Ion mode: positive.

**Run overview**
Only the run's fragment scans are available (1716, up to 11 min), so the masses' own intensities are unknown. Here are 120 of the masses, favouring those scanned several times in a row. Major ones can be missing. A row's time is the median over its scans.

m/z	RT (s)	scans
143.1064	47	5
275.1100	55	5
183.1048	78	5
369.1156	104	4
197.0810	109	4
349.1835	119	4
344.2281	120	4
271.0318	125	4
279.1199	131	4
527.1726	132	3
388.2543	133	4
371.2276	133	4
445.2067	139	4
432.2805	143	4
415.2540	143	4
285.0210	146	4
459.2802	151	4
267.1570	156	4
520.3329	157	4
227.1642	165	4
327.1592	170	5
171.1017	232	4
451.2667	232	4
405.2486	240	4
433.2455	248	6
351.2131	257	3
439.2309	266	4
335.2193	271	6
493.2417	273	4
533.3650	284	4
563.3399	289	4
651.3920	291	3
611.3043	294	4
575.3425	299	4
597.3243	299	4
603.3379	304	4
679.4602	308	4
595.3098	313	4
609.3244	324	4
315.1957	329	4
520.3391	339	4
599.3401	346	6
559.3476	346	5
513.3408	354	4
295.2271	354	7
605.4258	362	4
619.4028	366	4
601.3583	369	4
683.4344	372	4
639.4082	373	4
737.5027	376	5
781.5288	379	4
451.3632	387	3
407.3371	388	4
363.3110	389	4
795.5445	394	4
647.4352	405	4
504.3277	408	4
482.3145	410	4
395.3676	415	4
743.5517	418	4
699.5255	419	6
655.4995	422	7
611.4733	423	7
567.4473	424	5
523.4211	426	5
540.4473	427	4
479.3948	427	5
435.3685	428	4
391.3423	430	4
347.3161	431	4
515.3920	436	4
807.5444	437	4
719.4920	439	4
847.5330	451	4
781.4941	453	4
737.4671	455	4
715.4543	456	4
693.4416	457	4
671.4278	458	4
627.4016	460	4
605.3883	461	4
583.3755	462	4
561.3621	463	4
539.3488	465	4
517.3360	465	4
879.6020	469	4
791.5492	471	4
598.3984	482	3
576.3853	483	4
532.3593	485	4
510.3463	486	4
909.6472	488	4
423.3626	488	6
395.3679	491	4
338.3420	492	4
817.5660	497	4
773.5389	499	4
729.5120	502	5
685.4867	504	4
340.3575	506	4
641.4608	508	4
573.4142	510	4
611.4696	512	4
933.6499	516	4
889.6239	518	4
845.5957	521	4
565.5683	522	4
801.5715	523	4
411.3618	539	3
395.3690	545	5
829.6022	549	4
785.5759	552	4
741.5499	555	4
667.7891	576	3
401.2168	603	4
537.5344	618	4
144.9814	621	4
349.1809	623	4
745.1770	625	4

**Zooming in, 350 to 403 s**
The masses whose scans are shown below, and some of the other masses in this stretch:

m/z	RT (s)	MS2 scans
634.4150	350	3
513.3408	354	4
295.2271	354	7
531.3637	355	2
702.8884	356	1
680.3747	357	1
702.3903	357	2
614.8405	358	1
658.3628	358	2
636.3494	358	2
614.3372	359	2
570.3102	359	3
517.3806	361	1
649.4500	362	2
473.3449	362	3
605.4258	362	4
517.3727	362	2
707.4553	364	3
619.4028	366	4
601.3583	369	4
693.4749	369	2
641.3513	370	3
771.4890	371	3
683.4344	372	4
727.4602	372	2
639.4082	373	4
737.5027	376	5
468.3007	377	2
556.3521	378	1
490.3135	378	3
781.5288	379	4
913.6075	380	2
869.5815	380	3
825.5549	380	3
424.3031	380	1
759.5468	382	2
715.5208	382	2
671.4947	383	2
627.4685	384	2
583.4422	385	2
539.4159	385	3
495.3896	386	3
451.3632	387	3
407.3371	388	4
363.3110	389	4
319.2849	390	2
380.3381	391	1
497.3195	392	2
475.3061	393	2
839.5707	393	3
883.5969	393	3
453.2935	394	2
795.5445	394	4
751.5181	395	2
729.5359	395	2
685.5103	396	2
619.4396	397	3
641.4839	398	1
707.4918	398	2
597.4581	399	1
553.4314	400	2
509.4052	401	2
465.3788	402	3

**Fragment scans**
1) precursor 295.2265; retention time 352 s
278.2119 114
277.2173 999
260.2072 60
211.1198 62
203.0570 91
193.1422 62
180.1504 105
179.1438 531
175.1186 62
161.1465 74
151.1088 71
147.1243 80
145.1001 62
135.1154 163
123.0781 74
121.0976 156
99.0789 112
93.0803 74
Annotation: The ion is C18H31O3+.

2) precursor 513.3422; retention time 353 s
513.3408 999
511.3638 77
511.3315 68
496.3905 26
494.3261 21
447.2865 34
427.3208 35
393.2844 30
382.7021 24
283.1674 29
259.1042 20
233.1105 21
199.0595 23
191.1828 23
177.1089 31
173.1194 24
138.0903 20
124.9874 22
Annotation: No formula scored well. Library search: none.

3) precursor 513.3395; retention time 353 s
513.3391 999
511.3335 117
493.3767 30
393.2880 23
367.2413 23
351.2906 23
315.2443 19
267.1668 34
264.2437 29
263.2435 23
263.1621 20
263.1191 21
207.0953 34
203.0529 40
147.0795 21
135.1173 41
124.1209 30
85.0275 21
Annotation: Low-mass fragments fit 135.1173 C10H15+, 85.0275 C4H5O2+. No formula scored well. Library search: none.

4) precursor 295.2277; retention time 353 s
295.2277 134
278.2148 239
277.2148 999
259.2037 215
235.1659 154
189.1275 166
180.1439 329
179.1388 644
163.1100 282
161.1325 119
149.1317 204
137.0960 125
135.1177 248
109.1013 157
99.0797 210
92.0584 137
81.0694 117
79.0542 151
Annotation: The ion is C18H31O3+.

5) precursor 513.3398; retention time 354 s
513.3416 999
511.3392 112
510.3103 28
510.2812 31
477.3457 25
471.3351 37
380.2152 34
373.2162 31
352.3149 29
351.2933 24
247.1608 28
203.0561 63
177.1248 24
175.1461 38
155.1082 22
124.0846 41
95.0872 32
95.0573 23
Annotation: Tentative composition C26H50NaO8+.

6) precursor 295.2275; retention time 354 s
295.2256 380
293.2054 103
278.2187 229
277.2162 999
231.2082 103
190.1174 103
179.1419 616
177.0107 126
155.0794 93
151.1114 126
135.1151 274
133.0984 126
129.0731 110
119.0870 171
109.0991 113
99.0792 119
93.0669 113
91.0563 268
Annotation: The ion is C18H31O3+.

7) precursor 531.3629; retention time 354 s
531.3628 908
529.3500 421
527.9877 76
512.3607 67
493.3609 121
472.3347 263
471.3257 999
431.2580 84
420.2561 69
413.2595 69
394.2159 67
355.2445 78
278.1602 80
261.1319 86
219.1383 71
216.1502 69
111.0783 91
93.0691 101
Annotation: Low-mass fragments fit 93.0691 C7H9+. No formula scored well. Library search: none.

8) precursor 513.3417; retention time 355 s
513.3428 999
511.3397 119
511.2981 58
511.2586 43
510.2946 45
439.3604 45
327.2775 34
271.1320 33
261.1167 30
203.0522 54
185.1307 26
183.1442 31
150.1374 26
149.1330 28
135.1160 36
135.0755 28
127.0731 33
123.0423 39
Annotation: Low-mass fragments fit 149.1330 C11H17+, 135.1160 C10H15+. No formula scored well. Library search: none.

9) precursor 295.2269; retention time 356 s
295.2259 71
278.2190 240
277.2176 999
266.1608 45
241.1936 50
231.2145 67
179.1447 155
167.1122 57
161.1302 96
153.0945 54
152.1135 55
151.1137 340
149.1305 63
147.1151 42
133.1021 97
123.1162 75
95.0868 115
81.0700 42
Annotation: The ion is C18H31O3+.

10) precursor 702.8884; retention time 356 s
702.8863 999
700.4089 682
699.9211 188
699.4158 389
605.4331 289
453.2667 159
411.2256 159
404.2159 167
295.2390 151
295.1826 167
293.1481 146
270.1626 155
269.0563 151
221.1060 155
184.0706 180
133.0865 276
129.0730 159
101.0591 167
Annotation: Low-mass fragments fit 133.0865 C6H13O3+. Often a marker: 133.0865 (polyethylene glycol unit); isomers are possible. No formula scored well. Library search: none.

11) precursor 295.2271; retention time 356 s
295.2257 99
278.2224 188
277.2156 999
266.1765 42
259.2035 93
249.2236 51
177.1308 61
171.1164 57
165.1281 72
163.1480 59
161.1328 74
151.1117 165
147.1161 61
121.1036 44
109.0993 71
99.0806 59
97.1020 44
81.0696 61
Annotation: Ion C18H31O3+, likely [M+H]+ of C18H30O3; structure open. Estimated probability 0.90.
Peak assignments:
  295.2257 C18H31O3+ (precursor)
  278.2224 C18H30O2+•
  277.2156 C18H29O2+ (loss of H2O)
  165.1281 C11H17O+ (loss of C7H14O2)
  163.1480 C12H19+ (loss of C6H12O3)
  161.1328 C12H17+ (loss of C6H14O3)
  151.1117 C10H15O+ (loss of C8H16O2)
  147.1161 C11H15+ (loss of C7H16O3)
  99.0806 C6H11O+ (loss of C12H20O2)
  97.1020 C7H13+ (loss of C11H18O3)
  81.0696 C6H9+

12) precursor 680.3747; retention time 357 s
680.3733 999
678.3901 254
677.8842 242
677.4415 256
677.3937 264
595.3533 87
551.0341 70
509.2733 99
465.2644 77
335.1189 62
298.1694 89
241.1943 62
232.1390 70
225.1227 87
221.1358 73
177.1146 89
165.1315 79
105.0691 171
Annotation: Low-mass fragments fit 105.0691 C8H9+. No formula scored well. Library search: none.

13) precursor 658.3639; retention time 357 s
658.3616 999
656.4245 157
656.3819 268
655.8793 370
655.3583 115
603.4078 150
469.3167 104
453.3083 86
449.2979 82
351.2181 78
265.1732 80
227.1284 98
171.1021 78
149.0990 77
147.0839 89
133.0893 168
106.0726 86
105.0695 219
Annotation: Low-mass fragments fit 171.1021 C9H15O3+, 105.0695 C8H9+. No formula scored well. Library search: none.

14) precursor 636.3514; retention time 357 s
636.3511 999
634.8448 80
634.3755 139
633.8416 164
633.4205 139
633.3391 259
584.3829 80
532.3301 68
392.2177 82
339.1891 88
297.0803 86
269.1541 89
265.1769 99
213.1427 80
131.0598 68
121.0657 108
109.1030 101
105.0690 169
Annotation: Low-mass fragments fit 131.0598 C8H7N2+, 105.0690 C8H9+. No formula scored well. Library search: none.

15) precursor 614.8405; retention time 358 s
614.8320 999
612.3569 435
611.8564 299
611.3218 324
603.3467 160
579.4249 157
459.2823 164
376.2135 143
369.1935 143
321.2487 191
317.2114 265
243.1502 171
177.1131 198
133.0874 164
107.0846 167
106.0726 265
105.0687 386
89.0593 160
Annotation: Low-mass fragments fit 107.0846 C8H11+, 89.0593 C4H9O2+. Often a marker: 89.0593 (polyethylene glycol unit); isomers are possible. No formula scored well. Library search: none.

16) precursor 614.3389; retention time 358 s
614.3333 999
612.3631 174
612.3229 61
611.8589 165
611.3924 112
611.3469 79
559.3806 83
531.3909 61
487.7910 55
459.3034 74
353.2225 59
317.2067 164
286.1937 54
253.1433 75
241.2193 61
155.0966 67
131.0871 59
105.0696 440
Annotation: Low-mass fragments fit 105.0696 C8H9+. No formula scored well. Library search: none.

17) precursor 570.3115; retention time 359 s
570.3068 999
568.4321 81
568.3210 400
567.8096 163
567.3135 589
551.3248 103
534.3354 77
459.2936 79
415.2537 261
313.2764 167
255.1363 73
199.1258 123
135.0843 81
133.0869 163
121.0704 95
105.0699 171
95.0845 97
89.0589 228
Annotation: Neutral losses: HCl to 534.3354. Low-mass fragments fit 105.0699 C8H9+, 89.0589 C4H9O2+. Often a marker: 89.0589 (polyethylene glycol unit); isomers are possible. No formula scored well. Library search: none.

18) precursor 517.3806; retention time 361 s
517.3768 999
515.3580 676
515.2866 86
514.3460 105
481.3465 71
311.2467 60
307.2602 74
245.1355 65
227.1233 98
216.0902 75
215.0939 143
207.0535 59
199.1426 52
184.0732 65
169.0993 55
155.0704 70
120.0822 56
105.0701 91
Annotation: Low-mass fragments fit 155.0704 C8H11O3+, 105.0701 C8H9+. No formula scored well. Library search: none.

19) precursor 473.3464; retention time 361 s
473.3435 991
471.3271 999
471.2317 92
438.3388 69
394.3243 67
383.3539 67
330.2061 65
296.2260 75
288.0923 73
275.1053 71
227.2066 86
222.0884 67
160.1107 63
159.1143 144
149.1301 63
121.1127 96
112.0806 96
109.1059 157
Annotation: No formula scored well. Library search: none.

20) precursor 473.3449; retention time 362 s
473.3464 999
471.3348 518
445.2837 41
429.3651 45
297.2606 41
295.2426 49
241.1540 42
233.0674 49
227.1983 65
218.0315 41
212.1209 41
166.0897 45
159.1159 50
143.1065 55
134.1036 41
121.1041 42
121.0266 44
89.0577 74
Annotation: Low-mass fragments fit 159.1159 C12H15+, 143.1065 C8H15O2+. No formula scored well. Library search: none.

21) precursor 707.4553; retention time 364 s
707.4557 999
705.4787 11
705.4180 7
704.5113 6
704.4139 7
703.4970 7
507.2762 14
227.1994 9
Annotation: Tentative composition C34H68NaO13+. A better scan would help confirm this.

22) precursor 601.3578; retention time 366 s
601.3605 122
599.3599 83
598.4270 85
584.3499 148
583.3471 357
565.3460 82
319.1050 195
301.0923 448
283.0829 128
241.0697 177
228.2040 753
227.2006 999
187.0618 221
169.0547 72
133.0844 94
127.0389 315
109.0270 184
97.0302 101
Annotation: Neutral losses: H2O to 583.3471. Low-mass fragments fit 127.0389 C6H7O3+. No formula scored well. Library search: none.

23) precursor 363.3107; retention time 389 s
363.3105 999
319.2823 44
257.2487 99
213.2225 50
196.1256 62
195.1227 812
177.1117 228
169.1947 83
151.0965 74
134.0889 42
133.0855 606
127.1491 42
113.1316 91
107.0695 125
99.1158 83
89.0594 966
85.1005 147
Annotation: The ion is C20H43O5+. Estimated probability 1.00. Class: Organooxygen compounds.
Peak assignments:
  363.3105 C20H43O5+ (precursor)
  195.1227 C8H19O5+ (loss of C12H24)
  169.1947 C12H25+ (loss of C8H18O5)
  151.0965 C6H15O4+
  113.1316 C8H17+
  107.0695 C4H11O3+
  99.1158 C7H15+
  85.1005 C6H13+

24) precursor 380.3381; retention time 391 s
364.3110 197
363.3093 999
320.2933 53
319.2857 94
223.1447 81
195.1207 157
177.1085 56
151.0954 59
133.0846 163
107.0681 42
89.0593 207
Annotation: [M+NH4]+ of C20H42O5; a weak lead is 3,6,9,12-Tetraoxatetracosan-1-ol, CCCCCCCCCCCCOCCOCCOCCOCCO or something close to it. Estimated probability 0.56. Class: Organooxygen compounds. A better scan would help confirm this.
Peak assignments:
  363.3093 C20H43O5+ (loss of NH3)
  151.0954 C6H15O4+

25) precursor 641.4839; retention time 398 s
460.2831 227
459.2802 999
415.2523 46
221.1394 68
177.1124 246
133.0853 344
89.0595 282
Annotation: Ion C33H69O11+, likely [M+H]+ of C33H68O11; structure open. Estimated probability 0.94. Class: Organooxygen compounds.
Peak assignments:
  459.2802 C20H43O11+ (loss of C13H26)
  415.2523 C18H39O10+
  177.1124 C8H17O4+
  133.0853 C6H13O3+
  89.0595 C4H9O2+
Candidates for C33H68O11 [M+H]+, with the chance of each:
  0.24 CCCCCCCCCCCC(C)OCCOCCOCCOCCOCCOCCOCCOCCOCCOCCO
  0.04 C13-Alcohol-10-ethoxylate, CCCCCCCCCCCCCOCCOCCOCCOCCOCCOCCOCCOCCOCCOCCO
  0.72 none of these

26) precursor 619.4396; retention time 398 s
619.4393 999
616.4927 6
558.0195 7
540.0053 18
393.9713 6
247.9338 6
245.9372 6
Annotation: The ion is C31H64NaO10+. This ion alone may not settle the call.

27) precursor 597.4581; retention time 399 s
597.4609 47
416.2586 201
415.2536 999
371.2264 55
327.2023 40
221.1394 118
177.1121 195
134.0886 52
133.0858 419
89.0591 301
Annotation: Ion C31H65O10+, likely [M+H]+ of C31H64O10; structure open. Estimated probability 0.94.
Peak assignments:
  597.4609 C31H65O10+ (precursor)
  415.2536 C18H39O10+ (loss of C13H26)
  371.2264 C16H35O9+
  327.2023 C14H31O8+
  177.1121 C8H17O4+
  133.0858 C6H13O3+
  89.0591 C4H9O2+
Candidates for C31H64O10 [M+H]+, with the chance of each:
  0.07 CCCCCCCCCCCC(C)OCCOCCOCCOCCOCCOCCOCCOCCOCCO (in silico)
  0.06 CCCCCCCCCCCCCOCCOCCOCCOCCOCCOCCOCCOCCOCCO
  0.04 CCCCCCCC(CCCCC)OCCOCCOCCOCCOCCOCCOCCOCCOCCO
  0.83 none of these

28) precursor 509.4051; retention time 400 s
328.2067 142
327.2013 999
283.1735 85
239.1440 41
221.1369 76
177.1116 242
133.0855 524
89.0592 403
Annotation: Ion C27H57O8+, likely [M+H]+ of C27H56O8; structure open. Estimated probability 0.87.
Peak assignments:
  327.2013 C14H31O8+ (loss of C13H26)
  283.1735 C12H27O7+
Candidates for C27H56O8 [M+H]+, with the chance of each:
  0.27 CCCCCCCCCCCCCOCCOCCOCCOCCOCCOCCOCCO
  0.11 CC(C)CCCCCCCCCCOCCOCCOCCOCCOCCOCCOCCO
  0.62 none of these

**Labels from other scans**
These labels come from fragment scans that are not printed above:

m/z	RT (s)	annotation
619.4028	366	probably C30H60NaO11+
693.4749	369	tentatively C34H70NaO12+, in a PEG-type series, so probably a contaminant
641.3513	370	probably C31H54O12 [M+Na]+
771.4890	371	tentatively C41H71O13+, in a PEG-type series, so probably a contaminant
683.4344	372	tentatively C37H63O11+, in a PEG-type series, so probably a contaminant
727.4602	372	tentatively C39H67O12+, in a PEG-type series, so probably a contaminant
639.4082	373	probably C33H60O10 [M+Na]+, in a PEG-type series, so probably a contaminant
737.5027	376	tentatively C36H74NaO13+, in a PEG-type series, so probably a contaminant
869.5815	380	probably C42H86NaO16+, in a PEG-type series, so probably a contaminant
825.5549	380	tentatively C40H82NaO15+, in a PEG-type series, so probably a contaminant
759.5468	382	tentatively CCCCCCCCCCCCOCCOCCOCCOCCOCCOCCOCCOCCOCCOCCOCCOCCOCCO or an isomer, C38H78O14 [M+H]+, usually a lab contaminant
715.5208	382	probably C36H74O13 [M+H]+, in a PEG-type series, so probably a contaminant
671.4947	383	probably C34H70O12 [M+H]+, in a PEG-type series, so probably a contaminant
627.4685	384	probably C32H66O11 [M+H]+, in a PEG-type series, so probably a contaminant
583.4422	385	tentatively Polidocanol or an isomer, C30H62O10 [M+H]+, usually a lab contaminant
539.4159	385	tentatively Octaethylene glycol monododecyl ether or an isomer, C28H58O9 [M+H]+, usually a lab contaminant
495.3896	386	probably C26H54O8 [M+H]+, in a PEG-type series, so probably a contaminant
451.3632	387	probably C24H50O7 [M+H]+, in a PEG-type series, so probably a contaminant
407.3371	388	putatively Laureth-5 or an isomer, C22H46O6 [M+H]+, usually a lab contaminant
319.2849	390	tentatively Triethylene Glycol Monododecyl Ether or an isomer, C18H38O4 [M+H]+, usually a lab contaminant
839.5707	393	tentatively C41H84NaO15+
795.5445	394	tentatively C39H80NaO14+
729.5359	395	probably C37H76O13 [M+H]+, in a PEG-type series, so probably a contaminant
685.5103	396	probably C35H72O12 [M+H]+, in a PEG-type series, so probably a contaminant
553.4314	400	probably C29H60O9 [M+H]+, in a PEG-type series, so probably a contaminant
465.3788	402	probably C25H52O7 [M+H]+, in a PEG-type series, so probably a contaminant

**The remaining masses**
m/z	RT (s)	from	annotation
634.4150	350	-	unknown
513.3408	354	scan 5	tentatively C26H50NaO8+
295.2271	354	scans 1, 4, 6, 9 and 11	probably C18H30O3 [M+H]+
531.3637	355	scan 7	unknown
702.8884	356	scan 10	unknown
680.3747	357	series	likely an ethoxylated polymer, one of a series with steps of C2H4O
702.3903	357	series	likely an ethoxylated polymer, one of a series with steps of C2H4O
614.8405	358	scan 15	unknown
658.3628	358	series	likely an ethoxylated polymer, one of a series with steps of C2H4O
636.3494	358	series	likely an ethoxylated polymer, one of a series with steps of C2H4O
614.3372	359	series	likely an ethoxylated polymer, one of a series with steps of C2H4O
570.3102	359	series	likely an ethoxylated polymer, one of a series with steps of C2H4O
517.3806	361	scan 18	unknown
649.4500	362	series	likely an ethoxylated polymer, one of a series with steps of C2H4O
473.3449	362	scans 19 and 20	unknown
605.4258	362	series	likely an ethoxylated polymer, one of a series with steps of C2H4O
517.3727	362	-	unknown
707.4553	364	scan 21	tentatively C34H68NaO13+
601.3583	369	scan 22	unknown
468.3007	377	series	likely an ethoxylated polymer, one of a series with steps of C2H4O
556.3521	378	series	likely an ethoxylated polymer, one of a series with steps of C2H4O
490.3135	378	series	likely an ethoxylated polymer, one of a series with steps of C2H4O
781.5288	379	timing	probably [M+Na]+ of the molecule that gives 759.5468 (C38H78O14), usually a lab contaminant
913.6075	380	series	likely an ethoxylated polymer, one of a series with steps of C2H4O
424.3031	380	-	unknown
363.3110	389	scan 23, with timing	probably [M+H]+ of the molecule that gives 380.3381 (tentatively 3,6,9,12-Tetraoxatetracosan-1-ol or an isomer), usually a lab contaminant
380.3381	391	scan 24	tentatively 3,6,9,12-Tetraoxatetracosan-1-ol or an isomer, C20H42O5 [M+NH4]+, usually a lab contaminant
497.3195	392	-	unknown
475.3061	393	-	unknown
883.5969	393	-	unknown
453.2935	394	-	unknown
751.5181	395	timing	probably [M+Na]+ of the molecule that gives 729.5359 (C37H76O13), in a PEG-type series, so probably a contaminant
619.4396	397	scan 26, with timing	probably [M+Na]+ of the molecule that gives 597.4581 (C31H64O10), in a PEG-type series, so probably a contaminant
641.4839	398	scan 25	probably C33H68O11 [M+H]+, in a PEG-type series, so probably a contaminant
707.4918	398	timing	probably [M+Na]+ of the molecule that gives 685.5103 (C35H72O12), in a PEG-type series, so probably a contaminant
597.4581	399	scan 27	probably C31H64O10 [M+H]+, in a PEG-type series, so probably a contaminant
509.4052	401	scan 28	probably C27H56O8 [M+H]+, in a PEG-type series, so probably a contaminant

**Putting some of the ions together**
- At 382 s, 2 masses probably come from one molecule, tentatively CCCCCCCCCCCCOCCOCCOCCOCCOCCOCCOCCOCCOCCOCCOCCOCCOCCO or an isomer (C38H78O14), usually a lab contaminant: 759.5468 [M+H]+ and 781.5288 [M+Na]+.
- At 391 s, 2 masses probably come from one molecule, tentatively 3,6,9,12-Tetraoxatetracosan-1-ol or an isomer (C20H42O5), usually a lab contaminant: 380.3381 [M+NH4]+ and 363.3110 [M+H]+.
- At 395 s, 2 masses probably come from one molecule, C37H76O13, in a PEG-type series, so probably a contaminant: 729.5359 [M+H]+ and 751.5181 [M+Na]+.
- At 396 s, 2 masses probably come from one molecule, C35H72O12, in a PEG-type series, so probably a contaminant: 685.5103 [M+H]+ and 707.4918 [M+Na]+.
- At 399 s, 2 masses probably come from one molecule, C31H64O10, in a PEG-type series, so probably a contaminant: 597.4581 [M+H]+ and 619.4396 [M+Na]+.